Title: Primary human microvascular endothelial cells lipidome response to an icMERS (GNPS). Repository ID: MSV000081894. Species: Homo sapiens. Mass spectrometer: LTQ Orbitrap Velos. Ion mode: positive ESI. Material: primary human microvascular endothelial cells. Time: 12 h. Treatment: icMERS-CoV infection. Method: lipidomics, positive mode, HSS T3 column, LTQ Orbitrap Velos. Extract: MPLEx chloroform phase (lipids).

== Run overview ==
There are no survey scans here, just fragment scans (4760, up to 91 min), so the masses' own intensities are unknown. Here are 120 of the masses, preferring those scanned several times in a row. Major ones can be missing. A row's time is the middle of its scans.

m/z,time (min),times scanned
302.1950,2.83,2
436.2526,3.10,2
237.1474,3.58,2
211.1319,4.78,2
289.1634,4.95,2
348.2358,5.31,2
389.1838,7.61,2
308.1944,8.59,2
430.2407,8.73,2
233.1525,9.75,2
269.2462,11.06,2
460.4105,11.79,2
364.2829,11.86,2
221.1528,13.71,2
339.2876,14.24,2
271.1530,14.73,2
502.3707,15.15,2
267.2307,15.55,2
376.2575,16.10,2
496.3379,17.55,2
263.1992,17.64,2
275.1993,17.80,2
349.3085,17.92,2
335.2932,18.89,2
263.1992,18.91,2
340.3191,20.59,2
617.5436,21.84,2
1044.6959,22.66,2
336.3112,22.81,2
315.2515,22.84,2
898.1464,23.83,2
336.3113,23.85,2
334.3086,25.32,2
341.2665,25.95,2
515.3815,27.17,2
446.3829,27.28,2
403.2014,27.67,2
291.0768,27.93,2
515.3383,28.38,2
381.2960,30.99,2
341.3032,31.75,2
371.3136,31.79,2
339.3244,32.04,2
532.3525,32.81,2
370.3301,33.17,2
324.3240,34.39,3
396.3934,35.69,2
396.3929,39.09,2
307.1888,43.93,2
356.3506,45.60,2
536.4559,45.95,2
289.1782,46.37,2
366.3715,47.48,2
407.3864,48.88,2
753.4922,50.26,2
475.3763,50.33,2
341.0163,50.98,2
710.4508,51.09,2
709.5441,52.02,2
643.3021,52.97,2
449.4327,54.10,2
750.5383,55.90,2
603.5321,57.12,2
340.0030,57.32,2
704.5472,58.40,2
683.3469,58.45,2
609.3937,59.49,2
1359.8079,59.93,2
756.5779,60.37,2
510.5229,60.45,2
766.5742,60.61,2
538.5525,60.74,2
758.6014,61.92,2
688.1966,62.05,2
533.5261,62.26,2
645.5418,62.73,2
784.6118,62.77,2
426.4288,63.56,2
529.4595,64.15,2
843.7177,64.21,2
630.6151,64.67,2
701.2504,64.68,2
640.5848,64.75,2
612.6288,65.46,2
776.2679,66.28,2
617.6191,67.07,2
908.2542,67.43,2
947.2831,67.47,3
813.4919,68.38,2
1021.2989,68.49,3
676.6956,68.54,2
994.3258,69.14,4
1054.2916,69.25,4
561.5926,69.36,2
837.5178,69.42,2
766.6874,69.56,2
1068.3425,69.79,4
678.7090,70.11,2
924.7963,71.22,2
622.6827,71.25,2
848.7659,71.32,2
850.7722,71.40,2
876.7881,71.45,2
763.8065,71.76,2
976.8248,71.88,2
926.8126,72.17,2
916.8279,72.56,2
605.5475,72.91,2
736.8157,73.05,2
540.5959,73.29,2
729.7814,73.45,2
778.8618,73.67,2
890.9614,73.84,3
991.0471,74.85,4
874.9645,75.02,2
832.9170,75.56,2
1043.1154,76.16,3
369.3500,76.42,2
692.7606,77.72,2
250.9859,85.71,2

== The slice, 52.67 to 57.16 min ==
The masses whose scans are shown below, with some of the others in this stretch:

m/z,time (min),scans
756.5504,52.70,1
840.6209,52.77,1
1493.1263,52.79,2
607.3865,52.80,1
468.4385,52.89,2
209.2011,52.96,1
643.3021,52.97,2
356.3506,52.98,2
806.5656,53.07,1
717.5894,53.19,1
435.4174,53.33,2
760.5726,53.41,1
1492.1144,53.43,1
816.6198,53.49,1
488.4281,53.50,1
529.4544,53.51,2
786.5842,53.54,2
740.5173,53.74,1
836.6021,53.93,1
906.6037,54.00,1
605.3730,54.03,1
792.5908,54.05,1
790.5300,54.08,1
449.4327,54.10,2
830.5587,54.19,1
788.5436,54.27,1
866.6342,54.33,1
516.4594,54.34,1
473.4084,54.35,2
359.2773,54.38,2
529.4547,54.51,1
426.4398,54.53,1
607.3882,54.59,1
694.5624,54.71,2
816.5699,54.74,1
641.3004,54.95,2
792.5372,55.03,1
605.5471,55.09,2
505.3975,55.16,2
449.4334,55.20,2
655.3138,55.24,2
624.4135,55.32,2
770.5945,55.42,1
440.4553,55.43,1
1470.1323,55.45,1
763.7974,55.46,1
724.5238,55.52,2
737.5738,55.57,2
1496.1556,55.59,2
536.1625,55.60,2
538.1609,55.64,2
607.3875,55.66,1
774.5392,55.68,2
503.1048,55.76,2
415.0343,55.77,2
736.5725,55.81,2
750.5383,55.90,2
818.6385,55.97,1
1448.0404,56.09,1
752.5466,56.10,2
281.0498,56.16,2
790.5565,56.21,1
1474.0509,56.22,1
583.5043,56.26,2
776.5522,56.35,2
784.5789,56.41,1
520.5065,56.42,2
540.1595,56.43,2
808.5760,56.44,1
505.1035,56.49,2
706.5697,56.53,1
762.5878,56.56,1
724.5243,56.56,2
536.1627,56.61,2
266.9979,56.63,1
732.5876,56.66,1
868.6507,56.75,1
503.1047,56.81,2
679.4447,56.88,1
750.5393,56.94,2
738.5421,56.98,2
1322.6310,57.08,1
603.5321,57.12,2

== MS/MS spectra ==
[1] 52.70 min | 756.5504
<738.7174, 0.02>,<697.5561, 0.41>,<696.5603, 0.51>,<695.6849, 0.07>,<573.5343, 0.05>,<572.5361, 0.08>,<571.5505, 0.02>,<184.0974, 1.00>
Ranked ion formulas (unconfirmed): C40H80NNaO8P+ 0.14.

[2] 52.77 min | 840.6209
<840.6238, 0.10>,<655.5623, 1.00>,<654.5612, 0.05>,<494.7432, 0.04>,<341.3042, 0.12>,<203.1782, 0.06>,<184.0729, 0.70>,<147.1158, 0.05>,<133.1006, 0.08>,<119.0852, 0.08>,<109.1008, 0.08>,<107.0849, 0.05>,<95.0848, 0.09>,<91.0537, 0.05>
Small ions: 133.1006 C10H13+, 119.0852 C9H11+, 109.1008 C8H13+, 95.0848 C7H11+.

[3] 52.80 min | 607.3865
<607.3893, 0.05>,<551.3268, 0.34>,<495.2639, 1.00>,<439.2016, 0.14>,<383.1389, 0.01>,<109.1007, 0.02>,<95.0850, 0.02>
Likely formula C38H55O4P ([M+H]+, ion C38H56O4P+). (p = 0.87). Likely class: Organic phosphoric acids and derivatives.
Chance of each structure for C38H55O4P [M+H]+:
16% CC(C)(C)c1ccc(OP(=O)(Oc2ccc(C(C)(C)C)cc2C(C)(C)C)Oc2ccc(C(C)(C)C)cc2C(C)(C)C)cc1 (in silico)
4% (2-tert-butylphenyl) bis(2,4-ditert-butylphenyl) phosphate, CC(C)(C)c1ccc(OP(=O)(Oc2ccccc2C(C)(C)C)Oc2ccc(C(C)(C)C)cc2C(C)(C)C)c(C(C)(C)C)c1
80% something else
Annotated peaks:
439.2016 = C26H32O4P+ loss of C12H24
495.2639 = C30H40O4P+ loss of C8H16
551.3268 = C34H48O4P+ loss of C4H8
607.3893 = C38H56O4P+ precursor

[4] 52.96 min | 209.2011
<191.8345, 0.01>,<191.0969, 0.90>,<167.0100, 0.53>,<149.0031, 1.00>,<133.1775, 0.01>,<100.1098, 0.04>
Ion formula probably C13H25N2+. A better scan would help confirm this. Much of the strong signal is not assigned to this ion.

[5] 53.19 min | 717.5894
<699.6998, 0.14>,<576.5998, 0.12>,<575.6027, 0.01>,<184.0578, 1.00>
Ion formula probably C40H82N2O6P+. A better scan would help confirm this. Much of the strong signal is not assigned to this ion.

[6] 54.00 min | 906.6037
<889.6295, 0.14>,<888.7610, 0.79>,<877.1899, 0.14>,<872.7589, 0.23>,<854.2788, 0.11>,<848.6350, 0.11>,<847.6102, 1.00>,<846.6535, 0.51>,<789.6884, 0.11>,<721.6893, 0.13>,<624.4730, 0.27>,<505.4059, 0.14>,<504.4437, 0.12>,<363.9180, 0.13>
Ion formula probably C47H89NO13P+. A better scan would help confirm this. Much of the strong signal is not assigned to this ion.

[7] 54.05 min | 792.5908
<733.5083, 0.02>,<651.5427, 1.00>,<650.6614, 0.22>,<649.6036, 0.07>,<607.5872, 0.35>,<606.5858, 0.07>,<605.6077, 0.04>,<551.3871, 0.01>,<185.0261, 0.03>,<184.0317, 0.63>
Ion formula probably C46H83NO7P+. A better scan would help confirm this. (p = 0.59).
Annotated peaks:
651.5427 = C40H76O4P+ loss of C6H7NO3

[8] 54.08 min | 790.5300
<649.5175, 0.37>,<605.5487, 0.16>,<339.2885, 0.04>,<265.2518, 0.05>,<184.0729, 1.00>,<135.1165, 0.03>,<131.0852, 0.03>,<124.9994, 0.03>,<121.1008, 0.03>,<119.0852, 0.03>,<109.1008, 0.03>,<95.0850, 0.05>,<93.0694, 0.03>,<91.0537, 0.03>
Ion formula probably C45H77NO8P+. (p = 0.83). Likely class: Glycerophospholipids. A better scan would help confirm this.
Annotated peaks:
95.0850 = C7H11+
184.0729 = C5H15NO4P+
265.2518 = C18H33O+
339.2885 = C21H39O3+
605.5487 = C39H73O4+ loss of C6H4NO4P
649.5175 = C43H69O4+ loss of C2H8NO4P

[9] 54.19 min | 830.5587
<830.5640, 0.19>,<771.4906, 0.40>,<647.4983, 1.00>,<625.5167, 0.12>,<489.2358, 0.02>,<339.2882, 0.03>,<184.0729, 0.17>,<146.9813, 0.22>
Likely formula C46H82NO8P ([M+Na]+, ion C46H82NNaO8P+). (p = 0.78). Likely class: Glycerophospholipids.
Annotated peaks:
146.9813 = C2H5NaO4P+
771.4906 = C43H73NaO8P+ loss of C3H9N
830.5640 = C46H82NNaO8P+ precursor

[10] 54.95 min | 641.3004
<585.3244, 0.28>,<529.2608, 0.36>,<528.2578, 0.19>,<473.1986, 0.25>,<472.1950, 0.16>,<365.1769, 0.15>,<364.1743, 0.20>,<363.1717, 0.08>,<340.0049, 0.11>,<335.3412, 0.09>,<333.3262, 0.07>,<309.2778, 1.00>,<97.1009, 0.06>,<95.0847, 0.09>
Small ions: 97.1009 C7H13+, 95.0847 C7H11+.

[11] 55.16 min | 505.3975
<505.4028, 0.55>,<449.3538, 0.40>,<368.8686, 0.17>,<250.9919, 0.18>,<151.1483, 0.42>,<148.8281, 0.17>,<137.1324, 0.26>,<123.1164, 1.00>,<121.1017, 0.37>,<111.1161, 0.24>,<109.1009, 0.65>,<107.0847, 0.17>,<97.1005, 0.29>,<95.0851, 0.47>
Ion formula probably C30H53N2O4+. (p = 0.61).
Annotated peaks:
95.0851 = C7H11+
97.1005 = C7H13+
107.0847 = C8H11+
109.1009 = C8H13+
111.1161 = C8H15+
121.1017 = C9H13+
123.1164 = C9H15+
137.1324 = C10H17+
151.1483 = C11H19+
505.4028 = C30H53N2O4+ precursor

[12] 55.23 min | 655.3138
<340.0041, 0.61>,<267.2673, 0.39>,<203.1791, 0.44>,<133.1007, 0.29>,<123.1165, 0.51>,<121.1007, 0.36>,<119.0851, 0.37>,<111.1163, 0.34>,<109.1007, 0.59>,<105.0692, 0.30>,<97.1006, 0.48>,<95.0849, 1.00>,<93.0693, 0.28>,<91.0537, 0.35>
Small ions: 133.1007 C10H13+, 123.1165 C9H15+, 121.1007 C9H13+, 119.0851 C9H11+, 111.1163 C8H15+, 109.1007 C8H13+, 105.0692 C8H9+, 97.1006 C7H13+, 95.0849 C7H11+, 93.0693 C7H9+, 91.0537 C7H7+. Possible markers: 91.0537 (benzyl or tropylium).

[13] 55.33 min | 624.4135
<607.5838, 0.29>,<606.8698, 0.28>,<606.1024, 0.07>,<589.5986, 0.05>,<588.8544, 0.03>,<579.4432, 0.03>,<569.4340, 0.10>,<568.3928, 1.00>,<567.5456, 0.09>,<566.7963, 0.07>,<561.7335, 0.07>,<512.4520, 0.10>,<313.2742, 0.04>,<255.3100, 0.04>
Ion formula probably C38H59NO4P+. Another ion of the same compound would help confirm this.

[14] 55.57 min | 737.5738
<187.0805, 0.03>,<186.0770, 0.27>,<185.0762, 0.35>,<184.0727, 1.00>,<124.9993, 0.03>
Ion formula probably C39H82N2O8P+. A better scan would help confirm this. (p = 0.75).
Annotated peaks:
184.0727 = C5H15NO4P+

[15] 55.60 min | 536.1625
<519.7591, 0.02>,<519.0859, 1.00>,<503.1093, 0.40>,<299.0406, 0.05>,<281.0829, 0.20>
Likely siloxane background ion. A better scan would help confirm this. (p = 0.93)

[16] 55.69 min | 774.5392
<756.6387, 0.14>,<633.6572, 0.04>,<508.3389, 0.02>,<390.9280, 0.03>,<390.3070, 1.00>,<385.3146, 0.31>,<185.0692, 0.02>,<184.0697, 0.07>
The ion is C45H77NO7P+. A better scan would help confirm this.

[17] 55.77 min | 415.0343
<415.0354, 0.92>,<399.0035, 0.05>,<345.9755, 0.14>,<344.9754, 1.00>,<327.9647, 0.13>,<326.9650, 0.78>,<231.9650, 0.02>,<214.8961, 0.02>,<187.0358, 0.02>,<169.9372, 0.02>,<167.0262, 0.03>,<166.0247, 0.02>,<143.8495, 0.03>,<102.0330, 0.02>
Likely inorganic or metal-containing ion. (p = 0.80)

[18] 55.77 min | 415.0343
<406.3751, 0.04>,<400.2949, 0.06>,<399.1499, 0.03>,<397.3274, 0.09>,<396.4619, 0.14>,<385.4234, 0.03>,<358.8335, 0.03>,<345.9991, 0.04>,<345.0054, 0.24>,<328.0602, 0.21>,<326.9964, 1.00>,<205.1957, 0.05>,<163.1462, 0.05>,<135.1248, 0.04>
Likely inorganic or metal-containing ion. A better scan would help confirm this. (p = 0.78)

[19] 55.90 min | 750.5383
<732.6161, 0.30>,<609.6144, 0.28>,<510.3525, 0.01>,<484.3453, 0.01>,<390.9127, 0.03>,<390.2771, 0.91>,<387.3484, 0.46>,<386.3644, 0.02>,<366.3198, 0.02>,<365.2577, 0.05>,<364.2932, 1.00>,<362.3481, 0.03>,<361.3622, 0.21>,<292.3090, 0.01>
The ion is C43H77NO7P+. A better scan would help confirm this.

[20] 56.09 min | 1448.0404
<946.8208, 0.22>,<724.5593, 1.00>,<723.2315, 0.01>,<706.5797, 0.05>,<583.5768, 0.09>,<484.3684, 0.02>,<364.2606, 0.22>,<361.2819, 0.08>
The ion is C82H149N2O14P2+. Another ion of the same compound would help confirm this. Much of the strong signal is not assigned to this ion.

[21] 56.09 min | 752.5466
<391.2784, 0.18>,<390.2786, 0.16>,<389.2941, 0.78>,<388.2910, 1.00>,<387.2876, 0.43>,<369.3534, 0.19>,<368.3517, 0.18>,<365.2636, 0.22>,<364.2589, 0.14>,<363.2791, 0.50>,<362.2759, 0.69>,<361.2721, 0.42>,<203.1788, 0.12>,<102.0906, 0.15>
Ion formula probably C43H77NO7P+. The selected precursor is its M+2 isotope peak. (p = 0.65)

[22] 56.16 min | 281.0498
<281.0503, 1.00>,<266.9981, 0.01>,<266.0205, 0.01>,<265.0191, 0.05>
Ion formula probably C13H14ClN2OS+. (p = 0.68).
Chance of each structure for C13H13ClN2OS [M+H]+:
14% COc1ccc(Cl)cc1-c1nc(C)c(C)[nH]c1=S
4% 4-chloro-2-ethyl-6-(2-methoxyphenyl)sulfanylpyrimidine, CCc1nc(Cl)cc(Sc2ccccc2OC)n1
82% something else
Annotated peaks:
265.0191 = C12H10ClN2OS+ loss of CH4
281.0503 = C13H14ClN2OS+ precursor

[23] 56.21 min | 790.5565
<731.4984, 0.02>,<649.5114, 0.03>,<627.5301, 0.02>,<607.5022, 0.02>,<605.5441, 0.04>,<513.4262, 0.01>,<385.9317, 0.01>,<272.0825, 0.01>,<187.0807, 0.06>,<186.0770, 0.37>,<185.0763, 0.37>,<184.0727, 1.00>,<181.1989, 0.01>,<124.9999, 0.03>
Likely formula C42H80NO10P ([M+H]+, ion C42H81NO10P+). (p = 0.87). Likely class: Glycerophospholipids. A better scan would help confirm this.
Annotated peaks:
184.0727 = C5H15NO4P+

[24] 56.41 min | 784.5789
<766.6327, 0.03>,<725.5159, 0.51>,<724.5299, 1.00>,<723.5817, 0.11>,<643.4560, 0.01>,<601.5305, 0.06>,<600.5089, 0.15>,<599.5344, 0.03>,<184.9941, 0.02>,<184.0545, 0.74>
Ion formula probably C44H83NO8P+. A better scan would help confirm this.

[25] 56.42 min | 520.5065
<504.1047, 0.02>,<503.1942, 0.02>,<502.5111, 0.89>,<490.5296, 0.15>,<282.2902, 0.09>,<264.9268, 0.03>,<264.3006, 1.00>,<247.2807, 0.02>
The ion is C34H66NO2+. A better scan would help confirm this. Much of the strong signal is not assigned to this ion.

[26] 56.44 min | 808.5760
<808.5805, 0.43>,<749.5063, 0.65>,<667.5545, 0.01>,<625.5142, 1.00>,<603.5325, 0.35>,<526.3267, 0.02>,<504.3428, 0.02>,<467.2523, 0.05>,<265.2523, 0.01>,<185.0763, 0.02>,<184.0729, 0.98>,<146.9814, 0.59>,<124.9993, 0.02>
Ion formula probably C44H84NNaO8P+. (p = 0.77). Likely class: Glycerophospholipids.
Annotated peaks:
146.9814 = C2H5NaO4P+
467.2523 = C23H41NaO6P+
749.5063 = C41H75NaO8P+ loss of C3H9N
808.5805 = C44H84NNaO8P+ precursor

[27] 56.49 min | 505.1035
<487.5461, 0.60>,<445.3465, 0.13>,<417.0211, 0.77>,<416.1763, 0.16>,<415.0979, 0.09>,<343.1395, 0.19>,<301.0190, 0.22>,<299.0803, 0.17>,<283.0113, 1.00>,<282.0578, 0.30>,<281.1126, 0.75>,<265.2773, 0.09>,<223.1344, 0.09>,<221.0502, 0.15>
Likely siloxane background ion. A better scan would help confirm this. (p = 0.93)

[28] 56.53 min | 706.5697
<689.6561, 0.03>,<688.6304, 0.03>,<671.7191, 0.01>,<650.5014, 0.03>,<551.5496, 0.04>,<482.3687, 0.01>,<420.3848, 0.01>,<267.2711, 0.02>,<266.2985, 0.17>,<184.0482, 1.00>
Ion formula probably C39H81NO7P+. (p = 0.72)

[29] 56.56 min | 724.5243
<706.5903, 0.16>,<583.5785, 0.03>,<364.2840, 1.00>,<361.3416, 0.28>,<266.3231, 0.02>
Ion formula probably C43H70N3O6+. (p = 0.67).
Chance of each structure for C43H69N3O6 [M+H]+:
14% CC(C)(C)C(CC(=O)CC1(CN2CCOCC2(C)C)CCCCC1)C(=O)N1CC2(CC1C(=O)CC(CC1CCC1)C(=O)C(N)=O)C(C)(C)C21CCC1
86% something else
Annotated peaks:
361.3416 = C20H45N2O3+
364.2840 = C22H38NO3+

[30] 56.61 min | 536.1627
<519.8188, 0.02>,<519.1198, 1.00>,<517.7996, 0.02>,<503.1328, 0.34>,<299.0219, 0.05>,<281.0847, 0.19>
Likely siloxane background ion. A better scan would help confirm this. (p = 0.93)

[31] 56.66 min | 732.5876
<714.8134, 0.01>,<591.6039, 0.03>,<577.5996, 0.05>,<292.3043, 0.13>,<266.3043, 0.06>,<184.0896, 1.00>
Ion formula probably C41H83NO7P+. A better scan would help confirm this.

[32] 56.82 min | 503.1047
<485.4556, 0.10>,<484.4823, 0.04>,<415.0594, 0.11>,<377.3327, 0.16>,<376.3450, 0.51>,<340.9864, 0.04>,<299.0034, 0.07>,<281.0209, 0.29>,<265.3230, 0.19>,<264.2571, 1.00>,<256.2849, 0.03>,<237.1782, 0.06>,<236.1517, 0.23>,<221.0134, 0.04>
Likely siloxane background ion. A better scan would help confirm this. (p = 0.93)

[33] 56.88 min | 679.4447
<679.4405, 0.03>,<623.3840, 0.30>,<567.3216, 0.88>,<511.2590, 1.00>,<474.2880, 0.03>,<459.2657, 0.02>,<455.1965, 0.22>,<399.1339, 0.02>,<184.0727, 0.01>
Likely formula C42H63O5P ([M+H]+, ion C42H64O5P+). (p = 0.81). Likely class: Organic phosphoric acids and derivatives.
Annotated peaks:
455.1965 = C26H32O5P+
511.2590 = C30H40O5P+ loss of C12H24
567.3216 = C34H48O5P+ loss of C8H16
623.3840 = C38H56O5P+ loss of C4H8
679.4405 = C42H64O5P+ precursor

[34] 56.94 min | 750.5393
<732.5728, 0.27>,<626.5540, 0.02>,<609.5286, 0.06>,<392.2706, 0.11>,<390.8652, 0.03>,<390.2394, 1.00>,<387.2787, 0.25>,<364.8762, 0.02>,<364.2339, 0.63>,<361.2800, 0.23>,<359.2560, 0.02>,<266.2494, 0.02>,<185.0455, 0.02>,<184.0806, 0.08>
Ion formula probably C43H77NO7P+. (p = 0.77) Likely class: Glycerophospholipids.

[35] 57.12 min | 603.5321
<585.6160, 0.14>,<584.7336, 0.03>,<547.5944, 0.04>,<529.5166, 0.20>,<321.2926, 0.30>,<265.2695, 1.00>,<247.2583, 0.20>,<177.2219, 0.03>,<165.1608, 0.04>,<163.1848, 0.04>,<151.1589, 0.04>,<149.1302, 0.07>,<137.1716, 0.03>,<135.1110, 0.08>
Ion formula probably C39H71O4+.

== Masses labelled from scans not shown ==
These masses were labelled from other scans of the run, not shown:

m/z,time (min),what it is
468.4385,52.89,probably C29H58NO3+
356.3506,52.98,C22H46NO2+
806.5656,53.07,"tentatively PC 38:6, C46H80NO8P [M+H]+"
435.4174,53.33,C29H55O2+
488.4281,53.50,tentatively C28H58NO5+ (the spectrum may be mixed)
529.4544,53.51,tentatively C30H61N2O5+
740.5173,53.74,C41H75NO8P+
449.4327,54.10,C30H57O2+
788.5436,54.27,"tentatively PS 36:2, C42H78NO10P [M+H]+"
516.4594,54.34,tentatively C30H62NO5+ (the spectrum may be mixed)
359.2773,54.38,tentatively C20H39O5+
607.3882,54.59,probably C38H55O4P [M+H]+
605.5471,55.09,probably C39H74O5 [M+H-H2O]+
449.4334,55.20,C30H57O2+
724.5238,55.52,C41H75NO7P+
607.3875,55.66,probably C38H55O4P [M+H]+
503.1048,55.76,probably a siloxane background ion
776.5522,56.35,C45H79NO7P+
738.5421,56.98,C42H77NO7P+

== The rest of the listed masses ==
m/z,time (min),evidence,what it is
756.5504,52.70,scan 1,unlabelled
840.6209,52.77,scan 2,unlabelled
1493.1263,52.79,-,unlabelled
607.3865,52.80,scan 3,probably C38H55O4P [M+H]+
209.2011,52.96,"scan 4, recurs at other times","tentatively C13H25N2+ (the spectrum may be mixed) (perhaps background, or a peak's tail)"
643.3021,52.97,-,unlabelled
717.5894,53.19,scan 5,tentatively C40H82N2O6P+ (the spectrum may be mixed)
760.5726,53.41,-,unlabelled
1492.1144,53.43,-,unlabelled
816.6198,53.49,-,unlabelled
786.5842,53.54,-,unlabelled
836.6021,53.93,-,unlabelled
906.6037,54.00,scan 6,tentatively C47H89NO13P+ (the spectrum may be mixed)
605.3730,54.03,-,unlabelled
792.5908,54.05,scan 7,tentatively C46H83NO7P+
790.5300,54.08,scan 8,tentatively C45H77NO8P+
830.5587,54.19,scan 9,probably C46H82NO8P [M+Na]+
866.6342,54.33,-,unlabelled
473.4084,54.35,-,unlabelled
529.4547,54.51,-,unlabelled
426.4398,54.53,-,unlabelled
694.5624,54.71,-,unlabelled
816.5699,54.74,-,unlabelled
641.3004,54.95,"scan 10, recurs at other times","unlabelled (perhaps background, or a peak's tail)"
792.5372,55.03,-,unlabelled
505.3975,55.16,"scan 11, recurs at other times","tentatively C30H53N2O4+ (perhaps background, or a peak's tail)"
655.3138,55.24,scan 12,unlabelled
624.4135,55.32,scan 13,tentatively C38H59NO4P+
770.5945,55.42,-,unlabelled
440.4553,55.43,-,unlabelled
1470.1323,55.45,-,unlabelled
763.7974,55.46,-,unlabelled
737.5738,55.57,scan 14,tentatively C39H82N2O8P+
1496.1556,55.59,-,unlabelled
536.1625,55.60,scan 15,probably a siloxane background ion
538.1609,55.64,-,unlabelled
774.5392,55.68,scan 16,probably C45H77NO7P+
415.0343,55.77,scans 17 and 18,probably an inorganic or metal-containing ion
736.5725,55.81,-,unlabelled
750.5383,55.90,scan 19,probably C43H77NO7P+
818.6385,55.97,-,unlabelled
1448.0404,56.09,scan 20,probably C82H149N2O14P2+ (the spectrum may be mixed)
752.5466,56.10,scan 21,perhaps an isotope peak of C43H77NO7P+
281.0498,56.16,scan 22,tentatively C13H14ClN2OS+
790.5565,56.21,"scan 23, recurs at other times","probably C42H80NO10P [M+H]+ (perhaps background, or a peak's tail)"
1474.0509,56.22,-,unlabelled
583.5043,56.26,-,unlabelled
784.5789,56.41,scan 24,tentatively C44H83NO8P+
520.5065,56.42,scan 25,probably C34H66NO2+ (the spectrum may be mixed)
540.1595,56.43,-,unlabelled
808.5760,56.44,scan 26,tentatively C44H84NNaO8P+
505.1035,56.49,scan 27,probably a siloxane background ion
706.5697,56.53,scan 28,tentatively C39H81NO7P+
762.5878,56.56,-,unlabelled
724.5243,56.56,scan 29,tentatively C43H70N3O6+
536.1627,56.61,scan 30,probably a siloxane background ion
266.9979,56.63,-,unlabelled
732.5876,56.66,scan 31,tentatively C41H83NO7P+
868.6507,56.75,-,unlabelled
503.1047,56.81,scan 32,probably a siloxane background ion
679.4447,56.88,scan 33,probably C42H63O5P [M+H]+
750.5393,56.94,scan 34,tentatively C43H77NO7P+
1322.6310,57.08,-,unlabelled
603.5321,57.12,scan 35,tentatively C39H71O4+